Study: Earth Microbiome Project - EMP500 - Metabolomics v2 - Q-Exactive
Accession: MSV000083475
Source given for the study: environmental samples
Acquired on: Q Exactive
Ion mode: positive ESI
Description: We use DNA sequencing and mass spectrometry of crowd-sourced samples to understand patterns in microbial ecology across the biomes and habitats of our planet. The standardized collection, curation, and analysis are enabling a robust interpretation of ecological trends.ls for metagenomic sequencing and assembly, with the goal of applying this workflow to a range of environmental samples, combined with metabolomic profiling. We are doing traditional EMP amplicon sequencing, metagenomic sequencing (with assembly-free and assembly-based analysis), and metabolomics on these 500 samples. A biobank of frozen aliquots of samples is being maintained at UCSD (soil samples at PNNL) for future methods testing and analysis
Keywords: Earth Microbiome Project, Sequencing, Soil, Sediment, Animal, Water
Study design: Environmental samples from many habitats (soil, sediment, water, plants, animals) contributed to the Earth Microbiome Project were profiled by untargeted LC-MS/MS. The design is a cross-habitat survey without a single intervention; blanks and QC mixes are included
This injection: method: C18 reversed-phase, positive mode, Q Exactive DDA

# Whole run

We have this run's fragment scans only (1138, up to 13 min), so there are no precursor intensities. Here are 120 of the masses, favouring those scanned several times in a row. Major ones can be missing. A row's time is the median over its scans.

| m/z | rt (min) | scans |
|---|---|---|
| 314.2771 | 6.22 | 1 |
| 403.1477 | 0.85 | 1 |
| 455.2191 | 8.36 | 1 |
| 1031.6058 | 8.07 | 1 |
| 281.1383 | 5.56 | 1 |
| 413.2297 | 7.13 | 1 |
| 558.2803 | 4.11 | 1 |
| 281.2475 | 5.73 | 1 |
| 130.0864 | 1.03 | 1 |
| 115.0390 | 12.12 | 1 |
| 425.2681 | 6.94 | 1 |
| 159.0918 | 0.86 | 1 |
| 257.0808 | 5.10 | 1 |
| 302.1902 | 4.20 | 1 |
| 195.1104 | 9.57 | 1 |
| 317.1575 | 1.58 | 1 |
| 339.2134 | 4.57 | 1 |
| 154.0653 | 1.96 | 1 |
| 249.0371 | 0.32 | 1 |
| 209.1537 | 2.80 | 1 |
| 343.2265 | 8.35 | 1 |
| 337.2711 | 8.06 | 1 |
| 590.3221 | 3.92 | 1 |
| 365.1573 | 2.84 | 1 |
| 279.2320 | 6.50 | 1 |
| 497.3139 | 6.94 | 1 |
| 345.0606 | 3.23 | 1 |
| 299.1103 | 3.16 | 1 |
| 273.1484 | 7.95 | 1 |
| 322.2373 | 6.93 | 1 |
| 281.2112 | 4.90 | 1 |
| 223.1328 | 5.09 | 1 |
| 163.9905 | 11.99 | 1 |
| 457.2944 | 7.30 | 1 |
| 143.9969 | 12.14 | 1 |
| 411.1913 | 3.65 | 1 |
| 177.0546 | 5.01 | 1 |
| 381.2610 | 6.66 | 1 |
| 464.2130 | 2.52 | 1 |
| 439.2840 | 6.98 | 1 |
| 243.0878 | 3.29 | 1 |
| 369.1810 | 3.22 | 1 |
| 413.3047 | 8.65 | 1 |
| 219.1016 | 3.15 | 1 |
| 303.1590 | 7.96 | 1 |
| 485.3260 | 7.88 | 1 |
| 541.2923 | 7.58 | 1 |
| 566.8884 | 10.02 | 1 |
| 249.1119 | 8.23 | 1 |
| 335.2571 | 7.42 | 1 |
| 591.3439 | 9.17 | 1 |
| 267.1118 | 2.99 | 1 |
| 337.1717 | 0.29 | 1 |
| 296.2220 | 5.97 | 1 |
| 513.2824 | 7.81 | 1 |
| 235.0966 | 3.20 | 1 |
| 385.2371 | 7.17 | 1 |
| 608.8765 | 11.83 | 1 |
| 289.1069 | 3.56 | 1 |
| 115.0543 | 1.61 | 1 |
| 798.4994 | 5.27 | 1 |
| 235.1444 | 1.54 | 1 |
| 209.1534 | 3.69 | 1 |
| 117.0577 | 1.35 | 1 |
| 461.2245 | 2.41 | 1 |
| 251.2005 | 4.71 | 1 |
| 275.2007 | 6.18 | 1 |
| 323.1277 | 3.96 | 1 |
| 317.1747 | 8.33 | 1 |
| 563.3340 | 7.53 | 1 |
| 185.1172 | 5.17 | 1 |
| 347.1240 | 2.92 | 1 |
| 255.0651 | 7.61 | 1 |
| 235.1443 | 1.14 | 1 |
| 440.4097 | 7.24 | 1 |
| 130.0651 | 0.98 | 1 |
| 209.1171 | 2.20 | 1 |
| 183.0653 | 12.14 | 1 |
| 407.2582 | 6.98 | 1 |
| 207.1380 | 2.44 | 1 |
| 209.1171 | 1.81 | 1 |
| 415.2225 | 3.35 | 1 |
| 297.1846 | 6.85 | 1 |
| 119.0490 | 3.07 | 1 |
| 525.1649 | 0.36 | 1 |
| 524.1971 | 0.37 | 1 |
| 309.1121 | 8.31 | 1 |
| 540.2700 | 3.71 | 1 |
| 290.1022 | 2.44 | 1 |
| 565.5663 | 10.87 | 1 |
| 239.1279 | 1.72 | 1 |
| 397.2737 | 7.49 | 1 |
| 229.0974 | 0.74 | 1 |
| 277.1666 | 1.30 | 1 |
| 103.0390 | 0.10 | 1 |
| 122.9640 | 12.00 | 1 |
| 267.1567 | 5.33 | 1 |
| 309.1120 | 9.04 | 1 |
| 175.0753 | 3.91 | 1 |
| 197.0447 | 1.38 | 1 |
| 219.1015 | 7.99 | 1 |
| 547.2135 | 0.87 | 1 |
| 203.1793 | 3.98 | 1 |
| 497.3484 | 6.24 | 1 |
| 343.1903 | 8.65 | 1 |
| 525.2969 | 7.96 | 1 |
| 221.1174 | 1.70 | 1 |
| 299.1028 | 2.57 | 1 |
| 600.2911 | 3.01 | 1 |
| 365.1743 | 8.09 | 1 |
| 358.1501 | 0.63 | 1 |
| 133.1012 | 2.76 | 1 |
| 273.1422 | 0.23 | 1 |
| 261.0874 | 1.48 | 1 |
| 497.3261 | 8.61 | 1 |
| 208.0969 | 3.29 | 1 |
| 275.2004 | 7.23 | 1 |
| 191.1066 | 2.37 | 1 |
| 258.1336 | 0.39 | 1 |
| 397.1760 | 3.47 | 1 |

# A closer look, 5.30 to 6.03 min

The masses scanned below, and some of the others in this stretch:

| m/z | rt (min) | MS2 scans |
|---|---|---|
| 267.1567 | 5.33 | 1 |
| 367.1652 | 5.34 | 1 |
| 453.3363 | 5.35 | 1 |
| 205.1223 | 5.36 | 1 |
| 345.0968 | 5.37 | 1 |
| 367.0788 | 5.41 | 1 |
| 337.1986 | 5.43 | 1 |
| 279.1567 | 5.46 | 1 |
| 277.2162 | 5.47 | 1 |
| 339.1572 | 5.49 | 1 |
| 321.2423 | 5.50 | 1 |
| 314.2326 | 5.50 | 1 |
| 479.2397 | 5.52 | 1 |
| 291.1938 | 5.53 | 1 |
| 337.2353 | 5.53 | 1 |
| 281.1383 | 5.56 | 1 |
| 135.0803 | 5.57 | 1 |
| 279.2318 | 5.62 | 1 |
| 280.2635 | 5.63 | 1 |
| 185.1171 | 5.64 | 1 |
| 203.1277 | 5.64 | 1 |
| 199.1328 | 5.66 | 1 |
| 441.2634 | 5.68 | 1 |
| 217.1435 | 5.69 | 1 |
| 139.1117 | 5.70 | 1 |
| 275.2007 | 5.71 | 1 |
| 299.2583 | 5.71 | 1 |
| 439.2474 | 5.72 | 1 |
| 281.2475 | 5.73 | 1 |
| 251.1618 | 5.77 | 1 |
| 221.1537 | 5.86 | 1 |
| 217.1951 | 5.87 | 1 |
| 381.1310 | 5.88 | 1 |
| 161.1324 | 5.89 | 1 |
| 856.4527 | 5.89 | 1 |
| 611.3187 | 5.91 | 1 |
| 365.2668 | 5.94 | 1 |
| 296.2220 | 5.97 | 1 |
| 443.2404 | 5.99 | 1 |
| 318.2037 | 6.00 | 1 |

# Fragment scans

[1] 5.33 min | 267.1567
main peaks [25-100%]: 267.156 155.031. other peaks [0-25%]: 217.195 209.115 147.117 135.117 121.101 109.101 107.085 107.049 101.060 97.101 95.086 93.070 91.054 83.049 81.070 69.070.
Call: Tentative composition C13H24NaO4+. (p = 0.52).
Peaks:
  69.070: C5H9+
  81.070: C6H9+
  83.049: C5H7O+
  91.054: C7H7+
  93.070: C7H9+
  95.086: C7H11+
  97.101: C7H13+
  101.060: C5H9O2+
  107.049: C7H7O+
  107.085: C8H11+
  109.101: C8H13+
  121.101: C9H13+
  135.117: C10H15+
  147.117: C11H15+
  155.031: C5H8NaO4+
  209.115: C10H18NaO3+
  267.156: precursor

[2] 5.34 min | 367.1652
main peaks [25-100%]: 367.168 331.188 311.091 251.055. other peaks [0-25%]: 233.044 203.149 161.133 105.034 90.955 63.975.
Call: Tentative composition C18H29ClNaO4+. A better scan would help confirm this.

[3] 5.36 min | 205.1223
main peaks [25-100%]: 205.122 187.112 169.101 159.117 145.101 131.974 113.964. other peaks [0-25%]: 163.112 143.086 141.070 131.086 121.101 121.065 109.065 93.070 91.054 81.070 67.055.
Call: Ion formula C13H17O2+; adduct and structure open. (p = 0.94).
Peaks:
  67.055: C5H7+
  81.070: C6H9+
  91.054: C7H7+
  93.070: C7H9+
  109.065: C7H9O+
  121.065: C8H9O+
  121.101: C9H13+
  131.086: C10H11+
  141.070: C11H9+
  143.086: C11H11+
  145.101: C11H13+
  159.117: C12H15+
  163.112: C11H15O+
  169.101: C13H13+
  187.112: C13H15O+
  205.122: precursor

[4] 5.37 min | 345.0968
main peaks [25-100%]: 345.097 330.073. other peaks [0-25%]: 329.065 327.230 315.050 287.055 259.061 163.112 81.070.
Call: Tentatively Pachypodol, COc1cc(O)c2c(=O)c(OC)c(-c3ccc(O)c(OC)c3)oc2c1 (C18H16O7, [M+H]+). (p = 0.50). Likely class: Flavonoids.
Chance of each structure for C18H16O7 [M+H]+:
  Pachypodol, COc1cc(O)c2c(=O)c(OC)c(-c3ccc(O)c(OC)c3)oc2c1: 0.50
  Ayanin, COc1cc(O)c2c(=O)c(OC)c(-c3ccc(OC)c(O)c3)oc2c1: 0.11
  not listed: 0.39
Peaks:
  315.050: C16H11O7+
  329.065: C17H13O7+
  330.073: C17H14O7+•
  345.097: precursor

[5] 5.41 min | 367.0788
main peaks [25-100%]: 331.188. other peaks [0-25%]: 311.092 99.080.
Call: Elutes with scan 4, and the two masses fit one molecule, C18H16O7, as [M+H]+ there and [M+Na]+ here. The ion is then C18H16NaO7+.

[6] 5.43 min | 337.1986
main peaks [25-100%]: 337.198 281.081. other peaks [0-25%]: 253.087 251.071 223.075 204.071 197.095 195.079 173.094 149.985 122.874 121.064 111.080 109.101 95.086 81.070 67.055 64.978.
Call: Ion formula C17H30NaO5+; adduct and structure open. Another ion of the same compound would help confirm this.

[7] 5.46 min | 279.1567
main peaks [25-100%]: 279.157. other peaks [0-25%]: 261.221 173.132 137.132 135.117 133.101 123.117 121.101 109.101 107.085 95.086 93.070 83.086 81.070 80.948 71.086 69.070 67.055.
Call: Tentative composition C14H24NaO4+. (p = 0.59).
Peaks:
  67.055: C5H7+
  69.070: C5H9+
  71.086: C5H11+
  81.070: C6H9+
  83.086: C6H11+
  93.070: C7H9+
  95.086: C7H11+
  107.085: C8H11+
  109.101: C8H13+
  121.101: C9H13+
  123.117: C9H15+
  133.101: C10H13+
  135.117: C10H15+
  137.132: C10H17+
  173.132: C13H17+
  279.157: precursor

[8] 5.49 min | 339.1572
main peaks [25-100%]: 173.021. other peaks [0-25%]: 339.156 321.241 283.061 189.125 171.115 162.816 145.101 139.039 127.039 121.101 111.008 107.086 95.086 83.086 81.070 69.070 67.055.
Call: Tentative composition C19H24NaO4+. (p = 0.53).
Peaks:
  69.070: C5H9+
  83.086: C6H11+
  111.008: C5H3O3+
  127.039: C6H7O3+
  139.039: C7H7O3+
  145.101: C11H13+
  173.021: C8H6NaO3+
  189.125: C11H18NaO+
  339.156: precursor

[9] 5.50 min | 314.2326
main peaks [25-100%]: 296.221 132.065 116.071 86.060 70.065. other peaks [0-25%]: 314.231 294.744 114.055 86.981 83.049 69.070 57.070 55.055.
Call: Ion formula C17H32NO4+; adduct and structure open. (p = 1.00). Likely class: Carboxylic acids and derivatives.
Peaks:
  55.055: C4H7+
  57.070: C4H9+
  69.070: C5H9+
  70.065: C4H8N+
  83.049: C5H7O+
  86.060: C4H8NO+
  114.055: C5H8NO2+
  116.071: C5H10NO2+
  132.065: C5H10NO3+
  296.221: C17H30NO3+
  314.231: precursor

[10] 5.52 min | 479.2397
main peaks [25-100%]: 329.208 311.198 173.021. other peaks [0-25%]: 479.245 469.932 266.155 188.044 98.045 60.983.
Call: Ion C27H36NaO6+, likely [M+Na]+ of C27H36O6; structure open. (p = 0.93). Likely class: Prenol lipids.
Chance of each structure for C27H36O6 [M+Na]+:
  Asiaticusinol C, C=C(CCC=C(C)CCC=C(C)C(=O)O)C(O)CCC(C)=CCc1cc(C(=O)O)ccc1O: 0.07
  Asiaticusinol B, CC(=CCc1cc(C(=O)O)ccc1O)CC=CC(C)(O)CCC=C(C)CCC=C(C)C(=O)O: 0.05
  CC(C)=CCCC(=CC(O)CC(C)=CCCC(C)=CCc1cc(C(=O)O)ccc1O)C(=O)O (in silico): 0.03
  not listed: 0.85
Peaks:
  173.021: C8H6NaO3+
  311.198: C19H28NaO2+
  329.208: C19H30NaO3+
  479.245: precursor

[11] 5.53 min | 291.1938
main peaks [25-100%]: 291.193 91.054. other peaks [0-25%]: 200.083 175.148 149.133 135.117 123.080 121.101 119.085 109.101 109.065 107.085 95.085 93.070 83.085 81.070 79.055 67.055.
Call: Small ions: 149.133 C11H17+, 135.117 C10H15+, 123.080 C8H11O+, 121.101 C9H13+, 119.085 C9H11+, 109.101 C8H13+, 109.065 C7H9O+, 107.085 C8H11+, 95.085 C7H11+, 93.070 C7H9+, 91.054 C7H7+, 83.085 C6H11+, 81.070 C6H9+, 79.055 C6H7+, 67.055 C5H7+.

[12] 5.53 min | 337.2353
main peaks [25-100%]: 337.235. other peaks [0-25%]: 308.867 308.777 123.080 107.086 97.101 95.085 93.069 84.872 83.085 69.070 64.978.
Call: Ion C18H34NaO4+, likely [M+Na]+ of C18H34O4; structure open. A better scan would help confirm this. (p = 0.71).
Chance of each structure for C18H34O4 [M+Na]+:
  Dibutyl sebacate, CCCCOC(=O)CCCCCCCCC(=O)OCCCC: 0.24
  not listed: 0.76
Peaks:
  69.070: C5H9+
  83.085: C6H11+
  93.069: C7H9+
  95.085: C7H11+
  97.101: C7H13+
  107.086: C8H11+
  123.080: C8H11O+
  337.235: precursor

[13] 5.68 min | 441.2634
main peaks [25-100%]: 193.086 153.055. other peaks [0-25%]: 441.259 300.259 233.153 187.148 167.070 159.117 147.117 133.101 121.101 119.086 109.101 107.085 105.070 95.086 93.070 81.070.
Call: Ion formula C27H37O5+; adduct and structure open. (p = 0.99).
Peaks:
  81.070: C6H9+
  93.070: C7H9+
  95.086: C7H11+
  105.070: C8H9+
  107.085: C8H11+
  109.101: C8H13+
  119.086: C9H11+
  121.101: C9H13+
  133.101: C10H13+
  147.117: C11H15+
  153.055: C8H9O3+
  159.117: C12H15+
  167.070: C9H11O3+
  187.148: C14H19+
  193.086: C11H13O3+
  233.153: C15H21O2+
  441.259: precursor

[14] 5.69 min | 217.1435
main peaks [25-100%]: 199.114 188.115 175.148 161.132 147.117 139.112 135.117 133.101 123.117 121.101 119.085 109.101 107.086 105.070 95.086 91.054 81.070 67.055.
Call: Ion C11H21O4+, likely [M+H]+ of C11H20O4; structure open. (p = 0.82).
Chance of each structure for C11H20O4 [M+H]+:
  10-Methoxy-10-oxodecanoic acid, COC(=O)CCCCCCCCC(=O)O: 0.07
  Undecanedioic acid, O=C(O)CCCCCCCCCC(=O)O: 0.04
  not listed: 0.89
Peaks:
  67.055: C5H7+
  81.070: C6H9+
  91.054: C7H7+
  95.086: C7H11+
  105.070: C8H9+
  107.086: C8H11+
  109.101: C8H13+
  119.085: C9H11+
  121.101: C9H13+
  123.117: C9H15+
  133.101: C10H13+
  135.117: C10H15+
  139.112: C9H15O+

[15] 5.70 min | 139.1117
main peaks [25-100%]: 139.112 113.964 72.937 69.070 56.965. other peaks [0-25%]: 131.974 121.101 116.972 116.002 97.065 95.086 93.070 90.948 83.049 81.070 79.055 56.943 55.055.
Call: Ion formula C9H15O+; adduct and structure open. Some main peaks are unassigned, so the spectrum may be mixed.

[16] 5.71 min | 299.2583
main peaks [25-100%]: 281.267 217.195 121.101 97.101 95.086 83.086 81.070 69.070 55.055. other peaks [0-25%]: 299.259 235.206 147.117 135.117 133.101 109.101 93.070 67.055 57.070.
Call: Ion formula C18H35O3+; adduct and structure open. (p = 1.00).
Peaks:
  55.055: C4H7+
  57.070: C4H9+
  67.055: C5H7+
  69.070: C5H9+
  81.070: C6H9+
  83.086: C6H11+
  93.070: C7H9+
  95.086: C7H11+
  97.101: C7H13+
  109.101: C8H13+
  121.101: C9H13+
  133.101: C10H13+
  135.117: C10H15+
  147.117: C11H15+
  217.195: C16H25+
  235.206: C16H27O+
  299.259: precursor

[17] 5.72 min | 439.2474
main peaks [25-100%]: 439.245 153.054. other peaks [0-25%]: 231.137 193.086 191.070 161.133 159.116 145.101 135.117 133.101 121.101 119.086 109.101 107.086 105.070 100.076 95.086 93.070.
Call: Ion formula C27H35O5+; adduct and structure open. (p = 1.00).
Peaks:
  93.070: C7H9+
  95.086: C7H11+
  105.070: C8H9+
  107.086: C8H11+
  109.101: C8H13+
  119.086: C9H11+
  121.101: C9H13+
  133.101: C10H13+
  135.117: C10H15+
  145.101: C11H13+
  153.054: C8H9O3+
  159.116: C12H15+
  161.133: C12H17+
  191.070: C11H11O3+
  193.086: C11H13O3+
  231.137: C15H19O2+
  439.245: precursor

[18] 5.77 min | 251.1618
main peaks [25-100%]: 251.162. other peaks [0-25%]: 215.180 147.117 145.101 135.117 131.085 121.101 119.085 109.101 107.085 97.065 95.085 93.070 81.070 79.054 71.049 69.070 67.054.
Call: Small ions: 109.101 C8H13+, 97.065 C6H9O+, 95.085 C7H11+, 81.070 C6H9+, 71.049 C4H7O+, 69.070 C5H9+, 67.054 C5H7+. Formula candidates: C13H24NaO3+ 0.17.

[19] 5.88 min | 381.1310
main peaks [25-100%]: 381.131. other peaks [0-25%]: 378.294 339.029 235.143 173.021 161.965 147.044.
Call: Tentative composition C20H22NaO6+. (p = 0.79).
Peaks:
  147.044: C9H7O2+
  173.021: C8H6NaO3+
  381.131: precursor

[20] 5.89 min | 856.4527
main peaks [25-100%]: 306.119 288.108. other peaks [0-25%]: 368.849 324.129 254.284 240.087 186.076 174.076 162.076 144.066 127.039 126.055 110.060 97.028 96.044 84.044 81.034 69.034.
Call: Small ions: 174.076 C7H12NO4+, 162.076 C6H12NO4+, 144.066 C6H10NO3+, 127.039 C6H7O3+, 126.055 C6H8NO2+, 110.060 C6H8NO+, 97.028 C5H5O2+, 96.044 C5H6NO+, 84.044 C4H6NO+, 81.034 C5H5O+, 69.034 C4H5O+.

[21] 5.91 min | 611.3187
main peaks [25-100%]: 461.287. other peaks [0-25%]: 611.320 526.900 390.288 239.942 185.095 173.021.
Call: Tentative composition C33H48NaO9+. (p = 0.68).
Peaks:
  173.021: C8H6NaO3+
  461.287: C25H42NaO6+
  611.320: precursor

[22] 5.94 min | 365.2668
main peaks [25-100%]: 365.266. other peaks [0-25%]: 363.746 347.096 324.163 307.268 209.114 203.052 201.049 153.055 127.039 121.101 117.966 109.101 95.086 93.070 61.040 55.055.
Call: Ion formula C20H38NaO4+; adduct and structure open. A better scan would help confirm this.

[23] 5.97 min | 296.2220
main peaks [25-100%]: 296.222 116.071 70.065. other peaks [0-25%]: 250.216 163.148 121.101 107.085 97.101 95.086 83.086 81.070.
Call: Ion formula C17H30NO3+; adduct and structure open. (p = 0.99). Likely class: Carboxylic acids and derivatives.
Peaks:
  70.065: C4H8N+
  116.071: C5H10NO2+
  296.222: precursor

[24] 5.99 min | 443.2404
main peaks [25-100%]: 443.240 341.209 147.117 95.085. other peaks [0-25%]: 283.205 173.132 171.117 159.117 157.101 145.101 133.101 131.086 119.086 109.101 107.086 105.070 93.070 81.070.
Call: Ion C24H36NaO6+, likely [M+Na]+ of C24H36O6; structure open. (p = 0.97).
Peaks:
  81.070: C6H9+
  93.070: C7H9+
  95.085: C7H11+
  105.070: C8H9+
  107.086: C8H11+
  109.101: C8H13+
  119.086: C9H11+
  131.086: C10H11+
  133.101: C10H13+
  145.101: C11H13+
  147.117: C11H15+
  157.101: C12H13+
  159.117: C12H15+
  171.117: C13H15+
  173.132: C13H17+
  283.205: C20H27O+
  341.209: C20H30NaO3+
  443.240: precursor

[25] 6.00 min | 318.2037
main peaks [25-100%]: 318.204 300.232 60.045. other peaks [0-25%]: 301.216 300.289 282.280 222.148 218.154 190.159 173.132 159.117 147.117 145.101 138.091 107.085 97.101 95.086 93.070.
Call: Ion formula C17H29NNaO3+; adduct and structure open. Another ion of the same compound would help confirm this. (p = 0.97).
Peaks:
  60.045: C2H6NO+
  93.070: C7H9+
  95.086: C7H11+
  97.101: C7H13+
  107.085: C8H11+
  138.091: C8H12NO+
  145.101: C11H13+
  147.117: C11H15+
  159.117: C12H15+
  173.132: C13H17+
  190.159: C13H20N+
  218.154: C14H20NO+
  222.148: C13H20NO2+
  318.204: precursor

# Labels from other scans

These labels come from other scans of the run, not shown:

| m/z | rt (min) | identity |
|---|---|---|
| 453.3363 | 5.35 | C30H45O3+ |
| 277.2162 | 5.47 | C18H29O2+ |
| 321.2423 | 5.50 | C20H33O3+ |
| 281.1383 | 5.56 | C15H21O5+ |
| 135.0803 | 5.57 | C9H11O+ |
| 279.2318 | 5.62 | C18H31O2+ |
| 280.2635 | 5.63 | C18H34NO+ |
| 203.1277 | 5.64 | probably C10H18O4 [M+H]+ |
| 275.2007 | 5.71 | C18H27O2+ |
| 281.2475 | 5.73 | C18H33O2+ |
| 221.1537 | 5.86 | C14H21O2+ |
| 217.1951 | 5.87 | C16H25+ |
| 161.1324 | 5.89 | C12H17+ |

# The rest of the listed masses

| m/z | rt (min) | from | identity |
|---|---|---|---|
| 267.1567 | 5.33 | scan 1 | tentatively C13H24NaO4+ |
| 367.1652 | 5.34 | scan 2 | tentatively C18H29ClNaO4+ |
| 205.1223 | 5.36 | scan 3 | C13H17O2+ |
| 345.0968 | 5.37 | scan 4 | tentatively Pachypodol, C18H16O7 [M+H]+ |
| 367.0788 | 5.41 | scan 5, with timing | probably [M+Na]+ of the molecule that gives 345.0968 (tentatively Pachypodol) |
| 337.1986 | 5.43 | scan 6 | probably C17H30NaO5+ |
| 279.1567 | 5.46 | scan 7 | tentatively C14H24NaO4+ |
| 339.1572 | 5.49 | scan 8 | tentatively C19H24NaO4+ |
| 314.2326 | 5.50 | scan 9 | C17H32NO4+ |
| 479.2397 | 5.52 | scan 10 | probably C27H36O6 [M+Na]+ |
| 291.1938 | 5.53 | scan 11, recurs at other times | unknown (perhaps background, or a peak's tail) |
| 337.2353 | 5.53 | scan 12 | probably C18H34O4 [M+Na]+ |
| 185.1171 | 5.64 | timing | probably [M+H-H2O]+ of the molecule that gives 203.1277 (C10H18O4) |
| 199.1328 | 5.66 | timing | probably [M+H-H2O]+ of the molecule that gives 217.1435 (C11H20O4) |
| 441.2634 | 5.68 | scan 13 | C27H37O5+ |
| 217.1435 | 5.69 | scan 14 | probably C11H20O4 [M+H]+ |
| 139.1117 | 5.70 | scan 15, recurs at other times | probably C9H15O+ (the spectrum may be mixed) (perhaps background, or a peak's tail) |
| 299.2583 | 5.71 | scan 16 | C18H35O3+ |
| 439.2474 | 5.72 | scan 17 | C27H35O5+ |
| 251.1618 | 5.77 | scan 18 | unknown |
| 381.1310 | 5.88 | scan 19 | tentatively C20H22NaO6+ |
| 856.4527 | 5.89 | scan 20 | unknown |
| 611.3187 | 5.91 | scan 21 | tentatively C33H48NaO9+ |
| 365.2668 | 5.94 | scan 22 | probably C20H38NaO4+ |
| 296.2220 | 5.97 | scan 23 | C17H30NO3+ |
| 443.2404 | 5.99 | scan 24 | probably C24H36O6 [M+Na]+ |
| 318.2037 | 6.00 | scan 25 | probably C17H29NNaO3+ |

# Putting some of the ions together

- At 5.37 min, 2 masses probably come from one molecule, tentatively Pachypodol (C18H16O7): 345.0968 [M+H]+ and 367.0788 [M+Na]+.
- At 5.64 min, 2 masses probably come from one molecule, C10H18O4: 203.1277 [M+H]+ and 185.1171 [M+H-H2O]+.
- At 5.69 min, 2 masses probably come from one molecule, C11H20O4: 217.1435 [M+H]+ and 199.1328 [M+H-H2O]+.